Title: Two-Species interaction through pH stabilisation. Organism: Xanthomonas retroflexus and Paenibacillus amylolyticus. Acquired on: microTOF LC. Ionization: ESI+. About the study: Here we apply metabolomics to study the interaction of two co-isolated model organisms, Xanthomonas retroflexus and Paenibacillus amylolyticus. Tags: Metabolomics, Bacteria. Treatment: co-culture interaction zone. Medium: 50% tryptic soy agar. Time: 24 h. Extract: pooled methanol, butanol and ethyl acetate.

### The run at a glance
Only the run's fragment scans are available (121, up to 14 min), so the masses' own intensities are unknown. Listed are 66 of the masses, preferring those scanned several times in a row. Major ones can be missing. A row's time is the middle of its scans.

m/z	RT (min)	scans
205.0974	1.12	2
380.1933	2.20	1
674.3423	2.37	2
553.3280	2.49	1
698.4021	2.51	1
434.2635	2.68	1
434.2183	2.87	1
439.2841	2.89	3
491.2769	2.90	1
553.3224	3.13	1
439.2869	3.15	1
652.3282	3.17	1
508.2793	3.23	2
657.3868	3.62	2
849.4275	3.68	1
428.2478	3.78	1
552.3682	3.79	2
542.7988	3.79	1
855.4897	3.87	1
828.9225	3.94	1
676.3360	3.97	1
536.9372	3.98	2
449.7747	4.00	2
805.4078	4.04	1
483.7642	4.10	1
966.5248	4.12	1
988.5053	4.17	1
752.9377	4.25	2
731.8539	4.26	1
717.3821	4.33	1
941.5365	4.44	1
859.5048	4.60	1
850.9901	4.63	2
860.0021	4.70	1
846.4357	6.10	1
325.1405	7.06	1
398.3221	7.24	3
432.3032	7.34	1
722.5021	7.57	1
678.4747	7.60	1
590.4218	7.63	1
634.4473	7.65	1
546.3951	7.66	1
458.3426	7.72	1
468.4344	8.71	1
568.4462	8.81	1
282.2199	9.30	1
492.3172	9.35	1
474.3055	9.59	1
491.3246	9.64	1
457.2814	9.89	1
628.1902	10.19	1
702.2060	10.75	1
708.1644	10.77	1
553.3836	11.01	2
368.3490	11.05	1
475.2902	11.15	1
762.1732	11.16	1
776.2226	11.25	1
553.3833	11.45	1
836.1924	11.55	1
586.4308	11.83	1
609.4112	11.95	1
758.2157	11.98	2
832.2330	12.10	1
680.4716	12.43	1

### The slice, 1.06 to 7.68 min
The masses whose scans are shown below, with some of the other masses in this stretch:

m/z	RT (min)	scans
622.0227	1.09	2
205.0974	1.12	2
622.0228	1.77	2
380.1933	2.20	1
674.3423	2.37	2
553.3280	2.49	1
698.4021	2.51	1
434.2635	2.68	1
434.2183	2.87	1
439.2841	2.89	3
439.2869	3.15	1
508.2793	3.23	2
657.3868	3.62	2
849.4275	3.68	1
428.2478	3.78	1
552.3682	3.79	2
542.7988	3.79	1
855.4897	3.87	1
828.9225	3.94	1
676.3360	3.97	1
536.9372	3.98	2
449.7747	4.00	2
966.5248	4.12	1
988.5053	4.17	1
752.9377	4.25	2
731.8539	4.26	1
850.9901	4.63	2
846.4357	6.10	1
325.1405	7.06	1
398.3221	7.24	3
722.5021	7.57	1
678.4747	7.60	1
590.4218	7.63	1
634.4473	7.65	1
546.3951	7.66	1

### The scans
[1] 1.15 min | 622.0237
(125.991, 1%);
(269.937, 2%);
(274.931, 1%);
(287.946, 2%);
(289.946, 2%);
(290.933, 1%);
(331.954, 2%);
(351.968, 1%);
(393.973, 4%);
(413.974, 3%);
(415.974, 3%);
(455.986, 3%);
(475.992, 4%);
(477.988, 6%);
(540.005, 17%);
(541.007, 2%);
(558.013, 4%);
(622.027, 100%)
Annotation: Likely inorganic or metal-containing ion. This scan alone may not settle the call.

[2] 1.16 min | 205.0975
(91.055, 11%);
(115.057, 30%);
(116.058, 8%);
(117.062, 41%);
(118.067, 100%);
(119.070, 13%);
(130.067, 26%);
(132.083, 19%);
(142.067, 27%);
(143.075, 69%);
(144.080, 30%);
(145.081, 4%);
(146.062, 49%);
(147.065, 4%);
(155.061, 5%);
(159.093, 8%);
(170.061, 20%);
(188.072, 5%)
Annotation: [M+H]+ of C11H12N2O2, probably Tryptophan, NC(Cc1c[nH]c2ccccc12)C(=O)O. Likely class: Indoles and derivatives.
Peak assignments:
  188.072: C11H10NO2+ (loss of NH3)
  170.061: C11H8NO+ (loss of H2O + NH3)
  159.093: C10H11N2+ tryptophan immonium
  155.061: C10H7N2+
  146.062: C9H8NO+ (loss of C2H5NO)
  142.067: C10H8N+ (loss of CH5NO2)
  132.083: C9H10N+ (loss of C2H3NO2)
  130.067: C9H8N+ indolylmethyl (quinolinium)
  118.067: C8H8N+ (loss of C3H5NO2)
  91.055: C7H7+ (loss of C4H6N2O2)
Chance of each structure for C11H12N2O2 [M+H]+:
  Tryptophan, NC(Cc1c[nH]c2ccccc12)C(=O)O, p=0.72
  other, p=0.28

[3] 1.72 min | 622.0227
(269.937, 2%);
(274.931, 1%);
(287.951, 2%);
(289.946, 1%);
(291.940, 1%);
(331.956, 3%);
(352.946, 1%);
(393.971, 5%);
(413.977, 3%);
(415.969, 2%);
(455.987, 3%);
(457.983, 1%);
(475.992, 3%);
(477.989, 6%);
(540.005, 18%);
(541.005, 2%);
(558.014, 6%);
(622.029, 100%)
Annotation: Likely inorganic or metal-containing ion. This scan alone may not settle the call.

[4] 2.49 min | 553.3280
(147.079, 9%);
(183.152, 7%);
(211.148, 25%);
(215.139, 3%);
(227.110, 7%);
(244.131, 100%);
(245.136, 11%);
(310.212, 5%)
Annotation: Ion formula probably C26H45N6O7+.
Peak assignments:
  244.131: C10H18N3O4+
  183.152: C10H19N2O+
  147.079: C5H11N2O3+
Chance of each structure for C26H44N6O7 [M+H]+:
  CC(C)CC(N)C(=O)N1CCCC1C(=O)NC(C(=O)N1CCCC1C(=O)NC(CCC(N)=O)C(=O)O)C(C)C, p=0.22
  other, p=0.78

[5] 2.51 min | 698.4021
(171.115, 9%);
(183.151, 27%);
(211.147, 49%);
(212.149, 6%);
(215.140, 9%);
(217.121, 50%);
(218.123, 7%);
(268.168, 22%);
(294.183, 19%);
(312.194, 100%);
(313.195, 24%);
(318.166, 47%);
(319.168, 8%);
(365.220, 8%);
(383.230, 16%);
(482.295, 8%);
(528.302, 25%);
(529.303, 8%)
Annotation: Likely formula C32H55N7O10 ([M+H]+, ion C32H56N7O10+). This scan alone may not settle the call.
Peak assignments:
  294.183: C15H24N3O3+
  215.140: C10H19N2O3+
  183.151: C10H19N2O+
  171.115: C8H15N2O2+

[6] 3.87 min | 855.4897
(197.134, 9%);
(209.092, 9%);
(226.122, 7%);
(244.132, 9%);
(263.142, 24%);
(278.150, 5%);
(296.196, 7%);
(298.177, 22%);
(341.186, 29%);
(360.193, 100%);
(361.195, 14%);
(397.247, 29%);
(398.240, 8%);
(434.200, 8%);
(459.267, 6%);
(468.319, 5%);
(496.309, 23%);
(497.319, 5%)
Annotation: Ion formula probably C43H67N8O10+.
Peak assignments:
  197.134: C15H17+
Chance of each structure for C43H66N8O10 [M+H]+:
  CC(C)C(NC(=O)C(NC(=O)C1CCCN1C(=O)C(N)C(C)O)C(C)C)C(=O)NC(C(=O)N1CCCC1C(=O)N1CCCC1C(=O)NC(Cc1ccccc1)C(=O)O)C(C)C, p=0.16
  other, p=0.84

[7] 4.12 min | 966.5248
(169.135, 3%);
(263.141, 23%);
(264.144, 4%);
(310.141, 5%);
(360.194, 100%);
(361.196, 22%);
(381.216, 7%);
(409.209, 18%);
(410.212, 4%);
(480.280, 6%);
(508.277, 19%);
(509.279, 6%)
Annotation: Ion formula probably C48H72N9O12+. This scan alone may not settle the call.

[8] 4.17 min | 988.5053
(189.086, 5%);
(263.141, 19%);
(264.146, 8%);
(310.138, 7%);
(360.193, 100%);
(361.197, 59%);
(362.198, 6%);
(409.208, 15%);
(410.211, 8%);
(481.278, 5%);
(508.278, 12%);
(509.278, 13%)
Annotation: Ion formula probably C48H71N9NaO12+. Another ion of the same compound would help confirm this.

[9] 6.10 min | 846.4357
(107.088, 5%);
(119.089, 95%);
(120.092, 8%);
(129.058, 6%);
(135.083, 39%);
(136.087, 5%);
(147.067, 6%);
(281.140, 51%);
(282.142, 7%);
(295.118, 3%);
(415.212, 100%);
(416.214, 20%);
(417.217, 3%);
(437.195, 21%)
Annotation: Ion formula probably C48H64NO12+. Another ion of the same compound would help confirm this.
Peak assignments:
  281.140: C15H21O5+
  147.067: C6H11O4+
  135.083: C9H11O+

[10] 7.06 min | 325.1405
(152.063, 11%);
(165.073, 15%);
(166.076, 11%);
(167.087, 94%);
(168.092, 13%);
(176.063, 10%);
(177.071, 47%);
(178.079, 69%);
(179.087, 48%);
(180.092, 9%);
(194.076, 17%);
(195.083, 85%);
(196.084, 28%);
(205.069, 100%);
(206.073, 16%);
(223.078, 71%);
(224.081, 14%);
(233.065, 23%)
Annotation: Likely formula C20H20O4 ([M+H]+, ion C20H21O4+). This scan alone may not settle the call.
Peak assignments:
  223.078: C15H11O2+ (loss of C5H10O2)
  195.083: C14H11O+ (loss of C6H10O3)
  179.087: C14H11+ (loss of C6H10O4)
  177.071: C14H9+ (loss of C6H12O4)
  167.087: C13H11+ (loss of C7H10O4)
  165.073: C13H9+ (loss of C7H12O4)
Chance of each structure for C20H20O4 [M+H]+:
  diethyl (E)-2,3-diphenylbut-2-enedioate, CCOC(=O)C(=C(C(=O)OCC)c1ccccc1)c1ccccc1, p=0.24
  other, p=0.76

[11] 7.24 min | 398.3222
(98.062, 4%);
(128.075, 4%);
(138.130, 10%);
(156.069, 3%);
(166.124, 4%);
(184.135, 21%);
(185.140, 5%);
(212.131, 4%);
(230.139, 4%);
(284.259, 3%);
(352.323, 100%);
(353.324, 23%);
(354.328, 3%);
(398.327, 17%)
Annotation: Ion formula probably C23H44NO4+.
Peak assignments:
  398.327: C23H44NO4+ precursor
  352.323: C22H42NO2+ (loss of CH2O2)
  230.139: C11H20NO4+ (loss of C12H24)
  212.131: C11H18NO3+ (loss of C12H26O)
  184.135: C10H18NO2+
  138.130: C9H16N+

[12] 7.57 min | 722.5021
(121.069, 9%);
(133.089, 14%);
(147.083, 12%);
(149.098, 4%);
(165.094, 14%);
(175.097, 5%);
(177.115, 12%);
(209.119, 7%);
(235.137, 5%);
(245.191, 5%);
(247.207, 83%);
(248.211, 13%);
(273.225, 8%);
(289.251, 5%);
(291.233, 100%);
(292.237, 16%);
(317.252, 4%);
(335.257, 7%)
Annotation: Tentatively CCCCCCCCCc1ccc(OCCOCCOCCOCCOCCOCCOCCOCCOCCOCCOCCO)cc1 or a related isomer (C37H68O12, [M+NH4]+). This scan alone may not settle the call.
Peak assignments:
  335.257: C21H35O3+
  317.252: C21H33O2+
  291.233: C19H31O2+
  289.251: C20H33O+
  273.225: C19H29O+
  247.207: C17H27O+
  245.191: C17H25O+
  209.119: C12H17O3+
  177.115: C8H17O4+
  175.097: C8H15O4+
  149.098: C10H13O+
  147.083: C10H11O+
Chance of each structure for C37H68O12 [M+NH4]+:
  CCCCCCCCCc1ccc(OCCOCCOCCOCCOCCOCCOCCOCCOCCOCCOCCO)cc1, p=0.35
  CCC(C)CCC(CC)c1ccc(OCCOCCOCCOCCOCCOCCOCCOCCOCCOCCOCCO)cc1, p=0.03
  other, p=0.62

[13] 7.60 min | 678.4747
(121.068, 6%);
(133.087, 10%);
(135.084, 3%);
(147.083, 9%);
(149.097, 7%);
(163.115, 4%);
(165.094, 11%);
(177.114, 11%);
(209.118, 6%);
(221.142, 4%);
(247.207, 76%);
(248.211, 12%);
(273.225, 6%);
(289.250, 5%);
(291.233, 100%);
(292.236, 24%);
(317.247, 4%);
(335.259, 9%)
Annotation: Ion formula probably C35H68NO11+. This scan alone may not settle the call.
Peak assignments:
  335.259: C21H35O3+
  317.247: C21H33O2+
  291.233: C19H31O2+
  273.225: C19H29O+
  247.207: C17H27O+
  209.118: C12H17O3+
  177.114: C8H17O4+
  149.097: C10H13O+
  147.083: C10H11O+
  133.087: C6H13O3+
Chance of each structure for C35H64O11 [M+NH4]+:
  CCCCCCCCCc1ccc(OCCOCCOCCOCCOCCOCCOCCOCCOCCOCCO)cc1, p=0.17
  CCCCCCC(C)(C)c1ccc(OCCOCCOCCOCCOCCOCCOCCOCCOCCOCCO)cc1, p=0.10
  other, p=0.73

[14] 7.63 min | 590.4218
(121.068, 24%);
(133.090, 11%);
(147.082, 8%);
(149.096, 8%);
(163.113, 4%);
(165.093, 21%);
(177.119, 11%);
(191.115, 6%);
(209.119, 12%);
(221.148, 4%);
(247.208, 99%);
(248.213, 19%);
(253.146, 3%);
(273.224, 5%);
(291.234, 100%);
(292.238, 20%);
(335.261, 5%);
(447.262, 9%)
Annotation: Tentatively CCCCCCCCCc1ccc(OCCOCCOCCOCCOCCOCCOCCOCCO)cc1 or a related isomer (C31H56O9, [M+NH4]+).
Peak assignments:
  447.262: C22H39O9+ (loss of C9H21N)
  291.234: C19H31O2+
  273.224: C19H29O+
  247.208: C17H27O+
  209.119: C12H17O3+
  165.093: C10H13O2+
  163.113: C11H15O+
  149.096: C10H13O+
  147.082: C10H11O+
Chance of each structure for C31H56O9 [M+NH4]+:
  CCCCCCC(C)(C)c1ccc(OCCOCCOCCOCCOCCOCCOCCOCCO)cc1, p=0.19
  CCCCCCCCCc1ccc(OCCOCCOCCOCCOCCOCCOCCOCCO)cc1, p=0.19
  other, p=0.62

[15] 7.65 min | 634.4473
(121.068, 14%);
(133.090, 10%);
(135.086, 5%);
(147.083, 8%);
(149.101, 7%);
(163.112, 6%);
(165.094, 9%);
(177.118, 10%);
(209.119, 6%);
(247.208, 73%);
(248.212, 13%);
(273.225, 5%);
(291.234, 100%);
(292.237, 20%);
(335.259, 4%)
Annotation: [M+NH4]+ of C33H60O10, probably Nonoxynol-9, CCCCCCCCCc1ccc(OCCOCCOCCOCCOCCOCCOCCOCCOCCO)cc1.
Peak assignments:
  335.259: C21H35O3+
  291.234: C19H31O2+
  273.225: C19H29O+
  247.208: C17H27O+
  209.119: C12H17O3+
  165.094: C10H13O2+
  163.112: C11H15O+
  147.083: C10H11O+
Chance of each structure for C33H60O10 [M+NH4]+:
  Nonoxynol-9, CCCCCCCCCc1ccc(OCCOCCOCCOCCOCCOCCOCCOCCOCCO)cc1, p=0.72
  CCC(C)CCC(CC)c1ccc(OCCOCCOCCOCCOCCOCCOCCOCCOCCO)cc1, p=0.07
  CCCCCCC(C)(C)c1ccc(OCCOCCOCCOCCOCCOCCOCCOCCOCCO)cc1, p=0.05
  CCC(C)CC(C)(CC)c1ccc(OCCOCCOCCOCCOCCOCCOCCOCCOCCO)cc1, p=0.04
  other, p=0.12

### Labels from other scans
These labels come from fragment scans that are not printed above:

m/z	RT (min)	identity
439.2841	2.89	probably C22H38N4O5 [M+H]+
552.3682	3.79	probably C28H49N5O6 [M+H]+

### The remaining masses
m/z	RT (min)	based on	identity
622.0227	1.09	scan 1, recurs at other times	probably an inorganic or metal-containing ion (perhaps background, or a peak's tail)
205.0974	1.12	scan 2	likely Tryptophan, C11H12N2O2 [M+H]+
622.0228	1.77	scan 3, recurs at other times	probably an inorganic or metal-containing ion (perhaps background, or a peak's tail)
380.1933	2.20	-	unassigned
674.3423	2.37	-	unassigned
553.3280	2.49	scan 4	tentatively C26H45N6O7+
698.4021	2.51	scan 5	probably C32H55N7O10 [M+H]+
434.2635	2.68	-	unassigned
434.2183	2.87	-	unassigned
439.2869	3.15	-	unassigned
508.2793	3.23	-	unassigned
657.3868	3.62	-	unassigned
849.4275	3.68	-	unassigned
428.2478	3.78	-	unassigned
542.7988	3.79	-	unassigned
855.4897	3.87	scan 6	tentatively C43H67N8O10+
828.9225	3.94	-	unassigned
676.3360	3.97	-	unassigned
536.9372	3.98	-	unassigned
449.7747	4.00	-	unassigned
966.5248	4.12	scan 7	tentatively C48H72N9O12+
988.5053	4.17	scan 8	tentatively C48H71N9NaO12+
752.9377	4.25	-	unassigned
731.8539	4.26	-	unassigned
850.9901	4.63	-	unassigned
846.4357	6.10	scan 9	tentatively C48H64NO12+
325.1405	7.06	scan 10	probably C20H20O4 [M+H]+
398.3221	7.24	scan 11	tentatively C23H44NO4+
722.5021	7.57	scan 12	tentatively CCCCCCCCCc1ccc(OCCOCCOCCOCCOCCOCCOCCOCCOCCOCCOCCO)cc1 or an isomer, C37H68O12 [M+NH4]+, usually a lab contaminant
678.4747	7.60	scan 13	tentatively C35H68NO11+, in a PEG-type series, so probably a contaminant
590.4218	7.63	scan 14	tentatively CCCCCCCCCc1ccc(OCCOCCOCCOCCOCCOCCOCCOCCO)cc1 or an isomer, C31H56O9 [M+NH4]+, usually a lab contaminant
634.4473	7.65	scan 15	likely Nonoxynol-9, C33H60O10 [M+NH4]+, usually a lab contaminant
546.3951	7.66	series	likely an ethoxylated polymer, one of a series with steps of C2H4O